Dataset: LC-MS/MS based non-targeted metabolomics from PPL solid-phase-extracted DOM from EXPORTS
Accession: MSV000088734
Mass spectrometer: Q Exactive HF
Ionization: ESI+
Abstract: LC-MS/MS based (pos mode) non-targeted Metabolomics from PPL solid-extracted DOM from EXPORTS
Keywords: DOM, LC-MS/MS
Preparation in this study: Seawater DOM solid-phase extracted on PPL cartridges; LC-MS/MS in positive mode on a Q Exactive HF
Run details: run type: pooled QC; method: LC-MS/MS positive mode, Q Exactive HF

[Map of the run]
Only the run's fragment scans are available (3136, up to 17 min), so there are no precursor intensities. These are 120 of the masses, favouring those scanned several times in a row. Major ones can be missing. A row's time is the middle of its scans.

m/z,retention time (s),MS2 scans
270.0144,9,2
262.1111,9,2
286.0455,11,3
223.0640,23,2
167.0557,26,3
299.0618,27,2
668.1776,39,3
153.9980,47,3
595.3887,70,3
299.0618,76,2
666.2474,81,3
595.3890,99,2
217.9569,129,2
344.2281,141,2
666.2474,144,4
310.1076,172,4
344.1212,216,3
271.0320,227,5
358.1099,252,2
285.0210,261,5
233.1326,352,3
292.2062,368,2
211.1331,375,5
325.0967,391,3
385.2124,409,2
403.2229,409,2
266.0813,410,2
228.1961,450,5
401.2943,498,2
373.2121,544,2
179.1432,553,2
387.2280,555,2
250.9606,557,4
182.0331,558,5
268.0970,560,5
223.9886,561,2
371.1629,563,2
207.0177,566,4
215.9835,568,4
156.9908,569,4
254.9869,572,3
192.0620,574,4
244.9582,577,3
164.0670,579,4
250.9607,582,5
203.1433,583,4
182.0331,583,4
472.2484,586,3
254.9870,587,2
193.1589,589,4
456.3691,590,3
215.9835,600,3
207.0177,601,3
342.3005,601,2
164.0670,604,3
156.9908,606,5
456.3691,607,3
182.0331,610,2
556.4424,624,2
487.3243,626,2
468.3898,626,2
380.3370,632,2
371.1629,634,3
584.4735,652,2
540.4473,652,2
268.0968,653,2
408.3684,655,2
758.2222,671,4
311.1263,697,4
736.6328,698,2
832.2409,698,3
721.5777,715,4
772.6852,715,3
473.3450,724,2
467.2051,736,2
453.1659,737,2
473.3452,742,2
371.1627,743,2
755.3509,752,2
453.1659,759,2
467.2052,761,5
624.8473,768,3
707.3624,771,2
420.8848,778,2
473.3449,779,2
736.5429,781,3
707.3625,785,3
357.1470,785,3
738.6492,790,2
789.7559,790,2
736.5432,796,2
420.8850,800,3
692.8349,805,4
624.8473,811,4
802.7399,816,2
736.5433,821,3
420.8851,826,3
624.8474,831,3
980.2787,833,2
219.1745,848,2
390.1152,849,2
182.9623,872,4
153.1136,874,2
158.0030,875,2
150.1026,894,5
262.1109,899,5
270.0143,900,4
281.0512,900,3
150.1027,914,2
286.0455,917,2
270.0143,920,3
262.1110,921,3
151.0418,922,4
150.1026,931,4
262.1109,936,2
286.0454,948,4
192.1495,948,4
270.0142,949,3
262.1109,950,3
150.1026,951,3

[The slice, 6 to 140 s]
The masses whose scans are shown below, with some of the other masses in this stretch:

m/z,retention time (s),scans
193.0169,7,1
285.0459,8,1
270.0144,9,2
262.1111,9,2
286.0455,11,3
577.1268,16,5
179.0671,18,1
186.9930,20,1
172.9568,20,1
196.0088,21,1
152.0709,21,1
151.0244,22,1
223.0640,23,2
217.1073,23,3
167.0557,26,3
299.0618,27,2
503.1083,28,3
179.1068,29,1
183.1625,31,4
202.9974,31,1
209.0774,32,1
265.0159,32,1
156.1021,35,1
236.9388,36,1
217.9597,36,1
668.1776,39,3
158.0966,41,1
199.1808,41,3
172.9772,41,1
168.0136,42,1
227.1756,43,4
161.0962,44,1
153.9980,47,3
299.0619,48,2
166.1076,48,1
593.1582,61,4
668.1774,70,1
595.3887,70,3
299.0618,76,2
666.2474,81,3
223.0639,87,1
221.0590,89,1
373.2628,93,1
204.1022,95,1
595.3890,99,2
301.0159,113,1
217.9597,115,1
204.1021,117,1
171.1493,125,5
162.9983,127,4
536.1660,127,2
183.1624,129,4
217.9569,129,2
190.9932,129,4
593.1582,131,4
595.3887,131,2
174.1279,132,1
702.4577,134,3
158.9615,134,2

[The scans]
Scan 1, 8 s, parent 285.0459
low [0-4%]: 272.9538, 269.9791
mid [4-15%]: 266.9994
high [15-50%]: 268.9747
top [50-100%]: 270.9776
Reads as inorganic or metal-containing ion.

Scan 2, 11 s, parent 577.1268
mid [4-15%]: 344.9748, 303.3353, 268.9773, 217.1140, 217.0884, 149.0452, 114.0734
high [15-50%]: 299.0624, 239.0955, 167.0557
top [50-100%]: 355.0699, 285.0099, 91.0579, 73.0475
Reads as siloxane background ion.

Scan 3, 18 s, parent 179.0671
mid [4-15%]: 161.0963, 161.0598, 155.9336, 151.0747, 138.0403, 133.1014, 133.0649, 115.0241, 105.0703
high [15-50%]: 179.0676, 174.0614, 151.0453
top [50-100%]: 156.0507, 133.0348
No confident match or formula.

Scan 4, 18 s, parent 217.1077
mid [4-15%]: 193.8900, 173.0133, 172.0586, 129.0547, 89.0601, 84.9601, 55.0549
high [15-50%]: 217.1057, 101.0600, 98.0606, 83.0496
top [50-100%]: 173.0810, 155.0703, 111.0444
Likely formula C10H16O5 ([M+H]+, ion C10H17O5+).
Candidates, with the chance of each: Lactone G (AA-DEG), O=C1CCCCC(=O)OCCOCCO1 as [M+H]+: 0.21; bis(2-hydroxyethyl) hexanedioate, O=C(CCCCC(=O)OCCO)OCCO as [M+H-H2O]+: 0.06; something else: 0.73
Peak assignments: m/z 55.0549 C4H7+; m/z 83.0496 C5H7O+; m/z 89.0601 C4H9O2+; m/z 101.0600 C5H9O2+; m/z 111.0444 C6H7O2+; m/z 129.0547 C6H9O3+; m/z 155.0703 C8H11O3+; m/z 173.0810 C8H13O4+; m/z 217.1057 precursor

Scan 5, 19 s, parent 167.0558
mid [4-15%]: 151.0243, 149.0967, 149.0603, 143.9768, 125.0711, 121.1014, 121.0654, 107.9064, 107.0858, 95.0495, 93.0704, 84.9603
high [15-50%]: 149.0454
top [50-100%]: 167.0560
Ion formula probably C6H15OS2+.

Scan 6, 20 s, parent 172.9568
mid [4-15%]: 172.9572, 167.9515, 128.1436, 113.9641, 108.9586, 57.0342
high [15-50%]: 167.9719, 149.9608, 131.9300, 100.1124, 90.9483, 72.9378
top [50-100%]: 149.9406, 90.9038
Reads as inorganic or metal-containing ion.

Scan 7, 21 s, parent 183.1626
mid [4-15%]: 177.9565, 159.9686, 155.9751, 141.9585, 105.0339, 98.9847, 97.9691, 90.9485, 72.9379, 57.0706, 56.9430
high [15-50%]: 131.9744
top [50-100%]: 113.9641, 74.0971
Fragments with one fitting formula: 74.0971 C4H12N+.

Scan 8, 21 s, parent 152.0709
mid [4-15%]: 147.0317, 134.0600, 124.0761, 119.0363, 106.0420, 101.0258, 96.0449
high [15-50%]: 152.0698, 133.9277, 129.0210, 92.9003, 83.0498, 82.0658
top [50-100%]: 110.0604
Likely formula C8H9NO2 ([M+H]+, ion C8H10NO2+).
Candidates for C8H9NO2 [M+H]+, with the chance of each: 3-Acetamidophenol, CC(=O)Nc1cccc(O)c1: 0.10; Acetaminophen, CC(=O)Nc1ccc(O)cc1: 0.05; something else: 0.85
Peak assignments: m/z 82.0658 C5H8N+; m/z 83.0498 C5H7O+; m/z 96.0449 C5H6NO+; m/z 110.0604 C6H8NO+; m/z 124.0761 C7H10NO+; m/z 134.0600 C8H8NO+; m/z 152.0698 precursor

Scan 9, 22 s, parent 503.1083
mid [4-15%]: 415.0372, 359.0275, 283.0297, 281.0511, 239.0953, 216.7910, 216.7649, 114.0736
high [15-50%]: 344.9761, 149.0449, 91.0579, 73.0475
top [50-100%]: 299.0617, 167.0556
Reads as siloxane background ion.

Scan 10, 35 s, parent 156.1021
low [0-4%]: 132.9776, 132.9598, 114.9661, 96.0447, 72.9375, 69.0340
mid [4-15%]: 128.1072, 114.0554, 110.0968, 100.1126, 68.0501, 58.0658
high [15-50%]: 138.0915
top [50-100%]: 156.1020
Likely formula C8H13NO2 ([M+H]+, ion C8H14NO2+).
Peak assignments: m/z 58.0658 C3H8N+; m/z 68.0501 C4H6N+; m/z 69.0340 C4H5O+; m/z 96.0447 C5H6NO+; m/z 100.1126 C6H14N+; m/z 110.0968 C7H12N+; m/z 114.0554 C5H8NO2+; m/z 128.1072 C7H14NO+; m/z 138.0915 C8H12NO+; m/z 156.1020 precursor

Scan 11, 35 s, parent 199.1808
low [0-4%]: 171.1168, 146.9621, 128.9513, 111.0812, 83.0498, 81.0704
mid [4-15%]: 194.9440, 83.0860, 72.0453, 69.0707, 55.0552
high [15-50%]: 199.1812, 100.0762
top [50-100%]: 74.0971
Likely formula C11H22N2O ([M+H]+, ion C11H23N2O+).
Candidates for C11H22N2O [M+H]+, with the chance of each: 3-cyclohexyl-1,1-diethylurea, CCN(CC)C(=O)NC1CCCCC1: 0.20; something else: 0.80
Peak assignments: m/z 55.0552 C4H7+; m/z 69.0707 C5H9+; m/z 72.0453 C3H6NO+; m/z 74.0971 C4H12N+; m/z 83.0860 C6H11+; m/z 100.0762 C5H10NO+; m/z 199.1812 precursor

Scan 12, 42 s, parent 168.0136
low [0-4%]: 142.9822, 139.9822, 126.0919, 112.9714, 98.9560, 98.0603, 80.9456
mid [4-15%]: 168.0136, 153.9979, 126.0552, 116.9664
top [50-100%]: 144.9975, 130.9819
Reads as inorganic or metal-containing ion. A better scan would help confirm this.

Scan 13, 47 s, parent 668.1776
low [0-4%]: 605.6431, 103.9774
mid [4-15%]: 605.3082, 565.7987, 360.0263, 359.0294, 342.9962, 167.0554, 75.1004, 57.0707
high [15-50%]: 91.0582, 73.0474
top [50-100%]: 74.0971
Fragments with one fitting formula: 74.0971 C4H12N+, 57.0707 C4H9+.

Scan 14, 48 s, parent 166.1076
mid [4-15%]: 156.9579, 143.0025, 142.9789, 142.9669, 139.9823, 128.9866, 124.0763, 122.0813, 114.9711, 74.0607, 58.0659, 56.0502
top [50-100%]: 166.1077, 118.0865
The ion is C6H16NO4+.
Candidates for C6H15NO4 [M+H]+, with the chance of each: 2-hydroxy-N,N-bis(2-hydroxyethyl)ethanamine oxide, [O-][N+](CCO)(CCO)CCO: 0.45; something else: 0.55
Peak assignments: m/z 56.0502 C3H6N+; m/z 58.0659 C3H8N+; m/z 74.0607 C3H8NO+; m/z 118.0865 C5H12NO2+; m/z 122.0813 C4H12NO3+; m/z 166.1077 precursor

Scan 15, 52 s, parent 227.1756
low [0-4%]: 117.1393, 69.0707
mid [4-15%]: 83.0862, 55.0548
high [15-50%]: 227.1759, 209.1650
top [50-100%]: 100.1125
The ion is C12H23N2O2+.
Peak assignments: m/z 55.0548 C4H7+; m/z 83.0862 C6H11+; m/z 100.1125 C6H14N+; m/z 209.1650 C12H21N2O+; m/z 227.1759 precursor

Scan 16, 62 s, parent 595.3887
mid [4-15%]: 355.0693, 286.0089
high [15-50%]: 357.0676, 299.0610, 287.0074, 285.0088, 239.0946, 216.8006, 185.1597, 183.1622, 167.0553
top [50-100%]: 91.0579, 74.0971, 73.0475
Fragments with one fitting formula: 74.0971 C4H12N+.

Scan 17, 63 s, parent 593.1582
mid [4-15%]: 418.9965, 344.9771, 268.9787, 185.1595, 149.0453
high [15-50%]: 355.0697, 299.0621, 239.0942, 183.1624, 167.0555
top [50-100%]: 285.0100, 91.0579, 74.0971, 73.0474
Reads as siloxane background ion.

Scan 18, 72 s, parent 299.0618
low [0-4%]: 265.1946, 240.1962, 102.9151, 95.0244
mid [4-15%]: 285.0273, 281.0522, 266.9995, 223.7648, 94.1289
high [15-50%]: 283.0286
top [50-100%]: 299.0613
Mass differences fit H2O to 281.0522. Fragments with one fitting formula: 95.0244 C4H3N2O+.

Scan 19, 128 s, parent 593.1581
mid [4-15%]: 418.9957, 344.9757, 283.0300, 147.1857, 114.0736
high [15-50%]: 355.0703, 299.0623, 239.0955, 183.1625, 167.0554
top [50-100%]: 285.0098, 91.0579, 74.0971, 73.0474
Reads as siloxane background ion.

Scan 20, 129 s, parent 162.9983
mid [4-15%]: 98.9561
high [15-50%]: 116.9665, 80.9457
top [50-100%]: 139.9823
Reads as inorganic or metal-containing ion.

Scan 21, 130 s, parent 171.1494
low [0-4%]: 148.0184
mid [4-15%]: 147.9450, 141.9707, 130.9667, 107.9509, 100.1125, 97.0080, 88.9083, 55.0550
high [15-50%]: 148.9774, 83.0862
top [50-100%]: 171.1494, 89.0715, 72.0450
Likely formula C9H18N2O ([M+H]+, ion C9H19N2O+).
Candidates for C9H18N2O [M+H]+, with the chance of each: 3-Cyclohexyl-1,1-dimethylurea, CN(C)C(=O)NC1CCCCC1: 0.14; something else: 0.86
Peak assignments: m/z 55.0550 C4H7+; m/z 72.0450 C3H6NO+; m/z 83.0862 C6H11+; m/z 89.0715 C3H9N2O+; m/z 100.1125 C6H14N+; m/z 171.1494 precursor

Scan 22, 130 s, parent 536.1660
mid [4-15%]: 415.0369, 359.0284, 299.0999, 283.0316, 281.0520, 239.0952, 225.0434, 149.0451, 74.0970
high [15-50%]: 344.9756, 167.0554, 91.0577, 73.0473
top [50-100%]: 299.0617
Reads as siloxane background ion.

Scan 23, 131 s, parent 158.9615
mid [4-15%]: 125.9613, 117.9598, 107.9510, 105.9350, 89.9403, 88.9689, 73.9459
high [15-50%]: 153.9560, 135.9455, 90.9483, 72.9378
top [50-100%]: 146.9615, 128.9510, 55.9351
Reads as salt cluster ion.

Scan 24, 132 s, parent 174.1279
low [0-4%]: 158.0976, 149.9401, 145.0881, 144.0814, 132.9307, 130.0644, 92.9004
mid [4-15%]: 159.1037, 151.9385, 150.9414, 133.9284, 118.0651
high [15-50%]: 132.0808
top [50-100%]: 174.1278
Likely 2,2,4-Trimethyl-1,2-dihydroquinoline, CC1=CC(C)(C)Nc2ccccc21 (C12H15N, [M+H]+). Likely class: Quinolines and derivatives.
Candidates for C12H15N [M+H]+, with the chance of each: 2,2,4-Trimethyl-1,2-dihydroquinoline, CC1=CC(C)(C)Nc2ccccc21: 0.82; something else: 0.18
Peak assignments: m/z 118.0651 C8H8N+; m/z 132.0808 C9H10N+; m/z 144.0814 C10H10N+; m/z 145.0881 C10H11N+•; m/z 158.0976 C11H12N+; m/z 174.1278 precursor

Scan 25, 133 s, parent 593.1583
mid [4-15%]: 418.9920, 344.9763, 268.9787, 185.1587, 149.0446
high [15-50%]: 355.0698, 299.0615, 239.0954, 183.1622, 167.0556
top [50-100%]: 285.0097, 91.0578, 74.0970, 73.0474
Reads as siloxane background ion.

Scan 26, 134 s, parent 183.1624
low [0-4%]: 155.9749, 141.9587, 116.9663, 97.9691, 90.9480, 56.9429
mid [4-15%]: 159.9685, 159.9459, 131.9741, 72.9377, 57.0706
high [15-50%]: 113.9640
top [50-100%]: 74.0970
Fragments with one fitting formula: 74.0970 C4H12N+.

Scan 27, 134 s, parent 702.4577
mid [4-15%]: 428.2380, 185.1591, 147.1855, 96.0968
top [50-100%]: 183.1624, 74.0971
Fragments with one fitting formula: 74.0971 C4H12N+. Formula candidates: C40H64NO9+ 0.35.

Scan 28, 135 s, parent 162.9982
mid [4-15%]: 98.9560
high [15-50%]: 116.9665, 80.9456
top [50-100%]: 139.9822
Reads as inorganic or metal-containing ion.

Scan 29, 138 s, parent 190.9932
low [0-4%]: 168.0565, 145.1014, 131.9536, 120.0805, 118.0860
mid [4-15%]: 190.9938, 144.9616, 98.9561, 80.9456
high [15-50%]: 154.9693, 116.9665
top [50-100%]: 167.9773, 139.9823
Reads as inorganic or metal-containing ion.

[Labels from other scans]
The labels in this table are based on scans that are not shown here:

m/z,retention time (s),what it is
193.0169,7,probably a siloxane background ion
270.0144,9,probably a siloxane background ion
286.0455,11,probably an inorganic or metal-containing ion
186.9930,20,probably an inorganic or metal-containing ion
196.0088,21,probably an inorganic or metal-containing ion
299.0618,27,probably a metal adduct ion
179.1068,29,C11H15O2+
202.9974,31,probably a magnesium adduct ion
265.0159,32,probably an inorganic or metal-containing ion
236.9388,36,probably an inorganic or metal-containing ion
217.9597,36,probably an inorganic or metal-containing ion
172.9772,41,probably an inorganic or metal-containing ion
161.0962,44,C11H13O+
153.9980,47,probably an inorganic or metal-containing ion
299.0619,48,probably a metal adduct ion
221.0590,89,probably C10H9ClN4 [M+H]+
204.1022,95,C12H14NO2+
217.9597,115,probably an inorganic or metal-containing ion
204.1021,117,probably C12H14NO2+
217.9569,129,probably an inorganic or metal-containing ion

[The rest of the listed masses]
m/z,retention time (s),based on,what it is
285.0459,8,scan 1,probably an inorganic or metal-containing ion
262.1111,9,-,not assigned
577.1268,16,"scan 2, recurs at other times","probably a siloxane background ion (perhaps background, or a peak's tail)"
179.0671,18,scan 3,not assigned
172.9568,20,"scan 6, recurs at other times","probably an inorganic or metal-containing ion (perhaps background, or a peak's tail)"
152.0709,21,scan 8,probably C8H9NO2 [M+H]+
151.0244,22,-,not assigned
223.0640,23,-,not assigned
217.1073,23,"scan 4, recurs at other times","probably C10H16O5 [M+H]+ (perhaps background, or a peak's tail)"
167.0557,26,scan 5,tentatively C6H15OS2+
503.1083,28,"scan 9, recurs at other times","probably a siloxane background ion (perhaps background, or a peak's tail)"
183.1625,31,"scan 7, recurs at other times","not assigned (perhaps background, or a peak's tail)"
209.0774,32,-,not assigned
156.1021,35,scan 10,probably C8H13NO2 [M+H]+
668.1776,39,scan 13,not assigned
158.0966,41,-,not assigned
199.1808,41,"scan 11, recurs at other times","probably C11H22N2O [M+H]+ (perhaps background, or a peak's tail)"
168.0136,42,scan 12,probably an inorganic or metal-containing ion
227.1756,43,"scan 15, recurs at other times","C12H23N2O2+ (perhaps background, or a peak's tail)"
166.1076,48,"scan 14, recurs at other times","C6H16NO4+ (perhaps background, or a peak's tail)"
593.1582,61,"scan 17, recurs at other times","probably a siloxane background ion (perhaps background, or a peak's tail)"
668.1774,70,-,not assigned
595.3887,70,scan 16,not assigned
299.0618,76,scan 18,not assigned
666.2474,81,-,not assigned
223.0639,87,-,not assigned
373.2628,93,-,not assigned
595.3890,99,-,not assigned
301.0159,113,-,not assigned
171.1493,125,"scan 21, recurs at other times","probably C9H18N2O [M+H]+ (perhaps background, or a peak's tail)"
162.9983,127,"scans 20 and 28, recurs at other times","probably an inorganic or metal-containing ion (perhaps background, or a peak's tail)"
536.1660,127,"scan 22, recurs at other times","probably a siloxane background ion (perhaps background, or a peak's tail)"
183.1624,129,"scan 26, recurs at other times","not assigned (perhaps background, or a peak's tail)"
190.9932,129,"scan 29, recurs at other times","probably an inorganic or metal-containing ion (perhaps background, or a peak's tail)"
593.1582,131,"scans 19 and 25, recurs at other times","probably a siloxane background ion (perhaps background, or a peak's tail)"
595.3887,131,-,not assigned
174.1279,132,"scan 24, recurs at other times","likely 2,2,4-Trimethyl-1,2-dihydroquinoline, C12H15N [M+H]+, usually a lab contaminant (perhaps background, or a peak's tail)"
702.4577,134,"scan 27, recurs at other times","not assigned (perhaps background, or a peak's tail)"
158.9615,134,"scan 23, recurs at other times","probably a salt cluster ion (perhaps background, or a peak's tail)"